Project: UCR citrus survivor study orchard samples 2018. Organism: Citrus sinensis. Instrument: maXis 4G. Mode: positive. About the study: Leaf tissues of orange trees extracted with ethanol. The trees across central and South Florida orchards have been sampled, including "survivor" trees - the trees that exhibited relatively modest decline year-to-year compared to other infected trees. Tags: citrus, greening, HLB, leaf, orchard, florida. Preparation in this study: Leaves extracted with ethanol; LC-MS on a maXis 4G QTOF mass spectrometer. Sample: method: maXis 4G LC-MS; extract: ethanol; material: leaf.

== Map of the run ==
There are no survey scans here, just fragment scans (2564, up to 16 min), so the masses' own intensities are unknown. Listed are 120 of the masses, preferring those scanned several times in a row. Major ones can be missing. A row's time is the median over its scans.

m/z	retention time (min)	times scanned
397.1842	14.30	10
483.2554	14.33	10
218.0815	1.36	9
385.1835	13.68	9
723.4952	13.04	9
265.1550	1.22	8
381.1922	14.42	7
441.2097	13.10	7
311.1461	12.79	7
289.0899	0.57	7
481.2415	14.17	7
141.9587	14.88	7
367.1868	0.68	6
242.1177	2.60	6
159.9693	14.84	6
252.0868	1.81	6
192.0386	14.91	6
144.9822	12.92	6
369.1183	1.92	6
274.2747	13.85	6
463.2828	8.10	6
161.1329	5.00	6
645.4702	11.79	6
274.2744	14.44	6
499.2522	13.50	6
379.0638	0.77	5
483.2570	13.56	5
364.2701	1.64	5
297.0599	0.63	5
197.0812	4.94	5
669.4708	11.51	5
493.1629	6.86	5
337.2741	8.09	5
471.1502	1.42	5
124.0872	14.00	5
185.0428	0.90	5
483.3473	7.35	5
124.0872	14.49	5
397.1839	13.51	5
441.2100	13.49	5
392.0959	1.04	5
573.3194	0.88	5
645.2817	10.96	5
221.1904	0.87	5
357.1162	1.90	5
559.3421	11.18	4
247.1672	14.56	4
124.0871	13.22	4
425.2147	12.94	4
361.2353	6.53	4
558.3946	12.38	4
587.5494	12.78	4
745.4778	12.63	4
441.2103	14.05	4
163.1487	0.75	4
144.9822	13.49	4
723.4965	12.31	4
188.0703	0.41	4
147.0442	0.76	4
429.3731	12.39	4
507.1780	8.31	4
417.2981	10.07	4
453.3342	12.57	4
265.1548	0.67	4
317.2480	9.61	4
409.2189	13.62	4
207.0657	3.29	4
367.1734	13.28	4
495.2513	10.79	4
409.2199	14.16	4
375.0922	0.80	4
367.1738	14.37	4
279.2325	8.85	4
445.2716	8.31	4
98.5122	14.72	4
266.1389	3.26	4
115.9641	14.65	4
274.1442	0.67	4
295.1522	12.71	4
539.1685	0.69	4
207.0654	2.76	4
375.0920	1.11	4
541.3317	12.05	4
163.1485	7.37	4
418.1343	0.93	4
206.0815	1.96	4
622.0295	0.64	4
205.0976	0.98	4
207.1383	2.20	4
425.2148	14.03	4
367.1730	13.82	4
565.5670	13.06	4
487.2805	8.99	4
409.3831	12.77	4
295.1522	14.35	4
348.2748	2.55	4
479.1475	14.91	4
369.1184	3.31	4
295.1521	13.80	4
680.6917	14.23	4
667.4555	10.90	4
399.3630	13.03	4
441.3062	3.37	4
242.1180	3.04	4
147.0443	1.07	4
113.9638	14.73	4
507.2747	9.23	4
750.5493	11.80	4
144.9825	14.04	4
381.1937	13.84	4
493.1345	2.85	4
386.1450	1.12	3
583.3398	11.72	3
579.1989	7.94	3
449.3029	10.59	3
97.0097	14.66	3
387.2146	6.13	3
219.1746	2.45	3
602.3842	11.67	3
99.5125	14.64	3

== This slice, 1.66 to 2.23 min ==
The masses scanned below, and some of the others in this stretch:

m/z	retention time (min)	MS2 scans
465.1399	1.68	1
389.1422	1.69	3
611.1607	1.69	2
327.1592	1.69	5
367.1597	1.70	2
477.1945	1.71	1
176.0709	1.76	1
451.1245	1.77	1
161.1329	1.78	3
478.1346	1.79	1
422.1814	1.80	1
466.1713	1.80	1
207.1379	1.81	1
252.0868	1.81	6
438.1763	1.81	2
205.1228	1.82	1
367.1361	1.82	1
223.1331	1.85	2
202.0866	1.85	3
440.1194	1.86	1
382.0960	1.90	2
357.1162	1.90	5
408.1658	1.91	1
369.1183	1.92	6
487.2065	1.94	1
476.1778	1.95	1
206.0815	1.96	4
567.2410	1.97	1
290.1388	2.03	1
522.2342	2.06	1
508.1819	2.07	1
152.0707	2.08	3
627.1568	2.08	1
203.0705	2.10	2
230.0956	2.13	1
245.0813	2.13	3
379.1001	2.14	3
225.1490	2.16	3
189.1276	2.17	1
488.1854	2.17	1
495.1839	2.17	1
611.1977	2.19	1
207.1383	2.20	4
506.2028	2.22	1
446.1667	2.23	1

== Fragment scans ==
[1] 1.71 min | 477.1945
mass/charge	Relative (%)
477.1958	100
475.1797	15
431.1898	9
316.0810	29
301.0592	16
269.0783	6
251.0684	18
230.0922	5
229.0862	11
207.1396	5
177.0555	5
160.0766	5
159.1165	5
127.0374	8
Precursor loses CH2O2 to 431.1898. Small ions: 159.1165 C12H15+. Formula: undetermined. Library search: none.

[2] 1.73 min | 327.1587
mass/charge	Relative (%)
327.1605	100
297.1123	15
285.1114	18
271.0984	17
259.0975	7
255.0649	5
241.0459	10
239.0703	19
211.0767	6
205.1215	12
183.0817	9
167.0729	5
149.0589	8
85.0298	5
Precursor loses C3H6 to 285.1114. Formula: undetermined. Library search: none.

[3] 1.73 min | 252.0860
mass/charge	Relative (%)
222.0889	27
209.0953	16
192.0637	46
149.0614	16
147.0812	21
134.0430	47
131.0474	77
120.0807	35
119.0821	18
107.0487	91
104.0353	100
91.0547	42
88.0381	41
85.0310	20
Best ion formula, uncertain: C12H14NO5+. This scan alone may not settle the call.

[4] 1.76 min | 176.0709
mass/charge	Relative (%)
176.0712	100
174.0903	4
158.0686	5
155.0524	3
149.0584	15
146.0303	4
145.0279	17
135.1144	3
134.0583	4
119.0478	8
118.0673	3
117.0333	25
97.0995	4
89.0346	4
Best ion formula, uncertain: C10H10NO2+.

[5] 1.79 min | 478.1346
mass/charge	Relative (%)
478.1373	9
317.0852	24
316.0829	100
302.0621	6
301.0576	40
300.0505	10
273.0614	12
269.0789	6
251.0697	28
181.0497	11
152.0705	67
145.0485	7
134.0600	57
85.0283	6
Best ion formula, uncertain: C22H24NO11+.
Peak assignments: 478.1373 precursor; 316.0829 C16H14NO6+; 301.0576 C15H11NO6+•; 300.0505 C15H10NO6+; 273.0614 C11H13O8+; 251.0697 C16H11O3+; 181.0497 C9H9O4+; 152.0705 C8H10NO2+; 134.0600 C8H8NO+; 85.0283 C4H5O2+

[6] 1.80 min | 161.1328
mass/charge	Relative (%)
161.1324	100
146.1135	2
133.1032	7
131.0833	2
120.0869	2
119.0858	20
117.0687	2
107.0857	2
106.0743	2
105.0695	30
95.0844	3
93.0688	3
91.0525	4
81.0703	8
Composition C12H17+; not identified further. This scan alone may not settle the call.
Ranked candidates for C12H18O [M+H-H2O]+: 1-ethenyl-2-methyl-5-prop-1-en-2-ylcyclohex-2-en-1-ol, C=CC1(O)CC(C(=C)C)CC=C1C 0.12; CC1(C)C2CC=C(C3(O)CC3)C1C2 0.06; 3-(6,6-dimethyl-2-bicyclo[3.1.1]hept-2-enyl)prop-2-en-1-ol, CC1(C)C2CC=C(C=CCO)C1C2 0.03; 4,7-dimethyl-2,3,4,4a,5,6-hexahydronaphthalen-2-ol, CC1=CC2=CC(O)CC(C)C2CC1 0.03; none of these 0.76
Peak assignments: 161.1324 precursor; 119.0858 C9H11+; 107.0857 C8H11+; 105.0695 C8H9+; 81.0703 C6H9+

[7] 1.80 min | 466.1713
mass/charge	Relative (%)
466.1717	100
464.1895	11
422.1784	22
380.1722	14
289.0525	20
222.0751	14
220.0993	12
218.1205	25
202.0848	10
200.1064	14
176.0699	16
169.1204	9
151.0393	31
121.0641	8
Formula: undetermined. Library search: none.

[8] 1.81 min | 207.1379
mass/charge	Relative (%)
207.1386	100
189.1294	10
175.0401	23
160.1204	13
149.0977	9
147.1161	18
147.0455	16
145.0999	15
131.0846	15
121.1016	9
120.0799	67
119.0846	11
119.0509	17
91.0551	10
Precursor loses C2H4O2 to 147.1161. Small ions: 121.1016 C9H13+. Formula: undetermined. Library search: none.

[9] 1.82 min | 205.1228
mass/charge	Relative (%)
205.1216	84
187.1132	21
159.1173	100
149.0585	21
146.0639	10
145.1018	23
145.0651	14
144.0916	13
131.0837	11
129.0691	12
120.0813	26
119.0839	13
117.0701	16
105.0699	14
Precursor loses H2O to 187.1132, CH2O2 to 159.1173, C2H4O2 to 145.1018. Tentative formulas, best first: C13H17O2+, score 0.95. Under C13H17O2+: fragment formulas: 159.1173 C12H15+, 145.1018 C11H13+, 145.0651 C10H9O+, 129.0691 C10H9+, 117.0701 C9H9+, 105.0699 C8H9+. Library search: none.

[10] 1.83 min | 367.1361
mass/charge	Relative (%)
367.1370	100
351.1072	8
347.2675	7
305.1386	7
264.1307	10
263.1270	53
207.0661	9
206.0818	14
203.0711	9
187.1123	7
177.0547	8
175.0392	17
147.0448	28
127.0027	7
Best ion formula, uncertain: C16H24NaO8+.

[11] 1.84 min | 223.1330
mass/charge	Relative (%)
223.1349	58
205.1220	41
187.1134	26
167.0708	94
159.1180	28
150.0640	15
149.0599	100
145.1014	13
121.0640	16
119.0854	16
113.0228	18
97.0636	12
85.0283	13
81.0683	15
Precursor loses H2O to 205.1220, C4H8 to 167.0708, CH2O2 + H2O to 159.1180. Tentative formulas, best first: C13H19O3+, score 0.92. Under C13H19O3+: fragment formulas: 205.1220 C13H17O2+, 167.0708 C9H11O3+, 149.0599 C9H9O2+, 145.1014 C11H13+, 121.0640 C8H9O+, 119.0854 C9H11+, 113.0228 C5H5O3+, 85.0283 C4H5O2+. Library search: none.

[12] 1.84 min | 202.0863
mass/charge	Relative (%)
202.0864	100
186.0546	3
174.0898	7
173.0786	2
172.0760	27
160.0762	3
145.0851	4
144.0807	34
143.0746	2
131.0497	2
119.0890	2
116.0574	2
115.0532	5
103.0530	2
Best ion formula, uncertain: C12H12NO2+. This scan alone may not settle the call.
Peak assignments: 202.0864 precursor; 186.0546 C11H8NO2+; 172.0760 C11H10NO+; 160.0762 C10H10NO+; 144.0807 C10H10N+; 131.0497 C9H7O+

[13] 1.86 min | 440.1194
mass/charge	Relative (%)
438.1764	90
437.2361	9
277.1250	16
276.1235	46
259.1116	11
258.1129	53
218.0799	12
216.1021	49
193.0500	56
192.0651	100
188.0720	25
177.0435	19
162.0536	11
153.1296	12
C19H22NO11+; most likely C19H21NO11 as [M+H]+. No structure assigned. Likely class: Organooxygen compounds. This scan alone may not settle the call.
Peak assignments: 276.1235 C15H18NO4+; 258.1129 C15H16NO3+; 216.1021 C13H14NO2+; 193.0500 C10H9O4+; 192.0651 C10H10NO3+

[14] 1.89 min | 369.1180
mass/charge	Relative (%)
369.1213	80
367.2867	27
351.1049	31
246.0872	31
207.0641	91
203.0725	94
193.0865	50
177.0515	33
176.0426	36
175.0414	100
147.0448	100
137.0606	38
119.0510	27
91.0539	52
Precursor loses C6H10O5 to 207.0641, C6H8O6 to 193.0865. Small ions: 91.0539 C7H7+. Often a marker: 91.0539 (benzyl or tropylium); isomers are possible. Formula: undetermined. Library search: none.

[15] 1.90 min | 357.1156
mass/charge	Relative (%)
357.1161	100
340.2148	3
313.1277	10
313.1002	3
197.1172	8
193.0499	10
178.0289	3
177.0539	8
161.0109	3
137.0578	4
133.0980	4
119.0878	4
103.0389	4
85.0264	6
Best ion formula, uncertain: C14H22NaO9+. This scan alone may not settle the call.

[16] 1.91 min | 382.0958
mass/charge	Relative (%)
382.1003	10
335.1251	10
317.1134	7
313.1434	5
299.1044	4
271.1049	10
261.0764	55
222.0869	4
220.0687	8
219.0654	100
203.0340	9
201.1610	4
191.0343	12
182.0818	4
C17H20NO7S+; most likely C17H19NO7S as [M+H]+. No structure assigned.
Peak assignments: 382.1003 precursor; 271.1049 C12H17NO6+•; 261.0764 C14H13O5+; 219.0654 C12H11O4+; 203.0340 C11H7O4+; 191.0343 C10H7O4+; 182.0818 C9H12NO3+

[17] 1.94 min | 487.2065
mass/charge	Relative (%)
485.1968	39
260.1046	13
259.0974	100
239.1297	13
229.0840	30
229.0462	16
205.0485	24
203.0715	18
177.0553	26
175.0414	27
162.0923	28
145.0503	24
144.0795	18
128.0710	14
Small ions: 128.0710 C6H10NO2+. Formula: undetermined. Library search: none.

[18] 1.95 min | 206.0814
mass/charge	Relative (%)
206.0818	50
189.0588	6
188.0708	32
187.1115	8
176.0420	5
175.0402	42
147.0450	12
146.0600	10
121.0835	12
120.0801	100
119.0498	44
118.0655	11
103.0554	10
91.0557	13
Composition C11H12NO3+; not identified further. This scan alone may not settle the call.
Peak assignments: 206.0818 precursor; 188.0708 C11H10NO2+; 147.0450 C9H7O2+; 146.0600 C9H8NO+; 120.0801 C8H10N+; 119.0498 C8H7O+; 118.0655 C8H8N+

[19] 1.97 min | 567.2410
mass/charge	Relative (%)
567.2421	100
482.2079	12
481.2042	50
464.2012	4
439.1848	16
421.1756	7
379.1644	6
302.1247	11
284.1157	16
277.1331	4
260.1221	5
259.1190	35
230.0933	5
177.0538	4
Formula: undetermined. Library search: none.

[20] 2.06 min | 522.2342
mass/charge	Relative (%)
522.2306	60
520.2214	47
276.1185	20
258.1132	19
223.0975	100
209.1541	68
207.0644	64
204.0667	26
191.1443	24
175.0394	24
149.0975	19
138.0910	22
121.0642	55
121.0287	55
Formula: undetermined. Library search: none.

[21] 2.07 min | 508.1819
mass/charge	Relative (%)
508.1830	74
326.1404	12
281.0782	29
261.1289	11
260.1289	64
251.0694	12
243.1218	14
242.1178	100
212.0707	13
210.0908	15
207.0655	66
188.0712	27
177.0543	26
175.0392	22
Best ion formula, uncertain: C24H30NO11+.
Peak assignments: 508.1830 precursor; 260.1289 C15H18NO3+; 242.1178 C15H16NO2+; 212.0707 C13H10NO2+; 210.0908 C14H12NO+; 207.0655 C11H11O4+; 188.0712 C11H10NO2+; 177.0543 C10H9O3+; 175.0392 C10H7O3+

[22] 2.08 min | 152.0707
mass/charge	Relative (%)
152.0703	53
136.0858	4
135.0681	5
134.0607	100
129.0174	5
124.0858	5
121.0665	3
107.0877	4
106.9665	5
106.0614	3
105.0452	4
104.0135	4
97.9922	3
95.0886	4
C8H10NO2+; most likely C8H9NO2 as [M+H]+. No structure assigned. This scan alone may not settle the call.
Ranked candidates for C8H9NO2 [M+H]+: N-Methylanthranilic Acid, CNc1ccccc1C(=O)O 0.34; none of these 0.66
Peak assignments: 152.0703 precursor; 134.0607 C8H8NO+

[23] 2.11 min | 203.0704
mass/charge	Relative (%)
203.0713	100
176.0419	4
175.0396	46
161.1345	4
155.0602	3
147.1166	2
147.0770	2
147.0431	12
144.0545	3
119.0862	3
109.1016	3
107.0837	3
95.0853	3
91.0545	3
C12H11O3+; most likely C12H10O3 as [M+H]+. No structure assigned. This scan alone may not settle the call.
Peak assignments: 203.0713 precursor; 175.0396 C10H7O3+; 119.0862 C9H11+; 91.0545 C7H7+

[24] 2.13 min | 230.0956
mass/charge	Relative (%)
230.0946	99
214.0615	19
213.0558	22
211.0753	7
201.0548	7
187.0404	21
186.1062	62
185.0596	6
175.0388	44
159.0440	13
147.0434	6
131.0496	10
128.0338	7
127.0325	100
Composition C9H16N3O2S+; not identified further. This scan alone may not settle the call.
Peak assignments: 230.0946 precursor; 187.0404 C6H9N3O2S+•; 186.1062 C8H16N3S+; 127.0325 C5H7N2S+

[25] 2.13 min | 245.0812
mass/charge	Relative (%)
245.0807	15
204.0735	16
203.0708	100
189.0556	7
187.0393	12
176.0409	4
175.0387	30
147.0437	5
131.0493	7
Composition C14H13O4+; not identified further. Likely class: Coumarins and derivatives.
Peak assignments: 245.0807 precursor; 203.0708 C12H11O3+; 189.0556 C11H9O3+; 187.0393 C11H7O3+; 175.0387 C10H7O3+; 147.0437 C9H7O2+; 131.0493 C9H7O+

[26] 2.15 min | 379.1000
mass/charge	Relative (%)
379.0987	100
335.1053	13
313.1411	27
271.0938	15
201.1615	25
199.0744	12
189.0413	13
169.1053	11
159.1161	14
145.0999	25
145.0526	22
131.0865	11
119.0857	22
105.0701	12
Small ions: 119.0857 C9H11+, 105.0701 C8H9+. Formula: undetermined. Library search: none.

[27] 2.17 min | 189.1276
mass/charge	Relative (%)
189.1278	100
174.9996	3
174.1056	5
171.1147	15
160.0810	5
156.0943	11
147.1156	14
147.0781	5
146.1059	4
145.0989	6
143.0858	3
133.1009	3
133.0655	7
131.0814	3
Best ion formula, uncertain: C13H17O+.

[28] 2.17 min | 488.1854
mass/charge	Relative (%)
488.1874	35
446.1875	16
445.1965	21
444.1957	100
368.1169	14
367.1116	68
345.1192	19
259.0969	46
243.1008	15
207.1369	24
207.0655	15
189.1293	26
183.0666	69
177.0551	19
Precursor loses CO2 to 444.1957. Formula: undetermined. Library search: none.

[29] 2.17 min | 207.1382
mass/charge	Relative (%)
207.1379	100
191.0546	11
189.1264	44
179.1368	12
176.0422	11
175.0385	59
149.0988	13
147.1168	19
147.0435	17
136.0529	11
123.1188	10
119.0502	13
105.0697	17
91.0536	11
Composition C13H19O2+; not identified further.

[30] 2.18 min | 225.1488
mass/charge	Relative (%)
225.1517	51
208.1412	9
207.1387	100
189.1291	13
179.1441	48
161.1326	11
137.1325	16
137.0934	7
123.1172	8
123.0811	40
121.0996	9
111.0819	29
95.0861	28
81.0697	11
Precursor loses H2O to 207.1387, CH2O2 to 179.1441, CH2O2 + H2O to 161.1326. Small ions: 161.1326 C12H17+, 137.1325 C10H17+, 123.1172 C9H15+, 123.0811 C8H11O+, 95.0861 C7H11+, 81.0697 C6H9+. Formula: undetermined. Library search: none.

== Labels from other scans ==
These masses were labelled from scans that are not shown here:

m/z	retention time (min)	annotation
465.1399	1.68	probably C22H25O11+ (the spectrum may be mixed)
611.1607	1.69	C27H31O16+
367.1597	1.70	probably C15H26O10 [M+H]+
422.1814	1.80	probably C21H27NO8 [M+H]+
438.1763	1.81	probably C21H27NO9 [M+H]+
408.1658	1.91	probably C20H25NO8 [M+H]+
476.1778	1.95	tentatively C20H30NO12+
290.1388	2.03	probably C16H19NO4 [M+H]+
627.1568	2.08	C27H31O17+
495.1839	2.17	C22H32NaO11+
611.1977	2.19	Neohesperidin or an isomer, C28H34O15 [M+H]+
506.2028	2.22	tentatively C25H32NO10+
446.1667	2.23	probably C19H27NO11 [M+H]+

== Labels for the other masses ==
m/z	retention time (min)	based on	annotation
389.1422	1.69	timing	probably [M+Na]+ of the molecule that gives 367.1597 (C15H26O10)
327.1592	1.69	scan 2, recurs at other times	not assigned (perhaps background, or a peak's tail)
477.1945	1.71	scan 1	not assigned
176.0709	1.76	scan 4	tentatively C10H10NO2+
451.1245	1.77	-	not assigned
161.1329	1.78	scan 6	probably C12H17+
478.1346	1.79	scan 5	tentatively C22H24NO11+
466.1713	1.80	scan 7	not assigned
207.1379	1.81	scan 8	not assigned
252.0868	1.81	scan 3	tentatively C12H14NO5+
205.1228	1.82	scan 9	not assigned
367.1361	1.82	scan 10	tentatively C16H24NaO8+
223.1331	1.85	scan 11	not assigned
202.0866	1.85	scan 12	tentatively C12H12NO2+
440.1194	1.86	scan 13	probably C19H21NO11 [M+H]+
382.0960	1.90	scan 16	probably C17H19NO7S [M+H]+
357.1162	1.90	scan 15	tentatively C14H22NaO9+
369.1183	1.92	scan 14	not assigned
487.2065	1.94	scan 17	not assigned
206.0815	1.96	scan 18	probably C11H12NO3+
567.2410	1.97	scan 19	not assigned
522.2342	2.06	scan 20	not assigned
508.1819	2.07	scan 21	tentatively C24H30NO11+
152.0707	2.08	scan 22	probably C8H9NO2 [M+H]+
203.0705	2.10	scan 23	probably C12H10O3 [M+H]+
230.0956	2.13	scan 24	probably C9H16N3O2S+
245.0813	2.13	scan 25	C14H13O4+
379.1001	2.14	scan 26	not assigned
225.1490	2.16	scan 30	not assigned
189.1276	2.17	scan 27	tentatively C13H17O+
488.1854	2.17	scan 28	not assigned
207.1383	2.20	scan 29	probably C13H19O2+

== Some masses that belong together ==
- At 1.70 min, 2 masses probably come from one molecule, C15H26O10: 367.1597 [M+H]+ and 389.1422 [M+Na]+.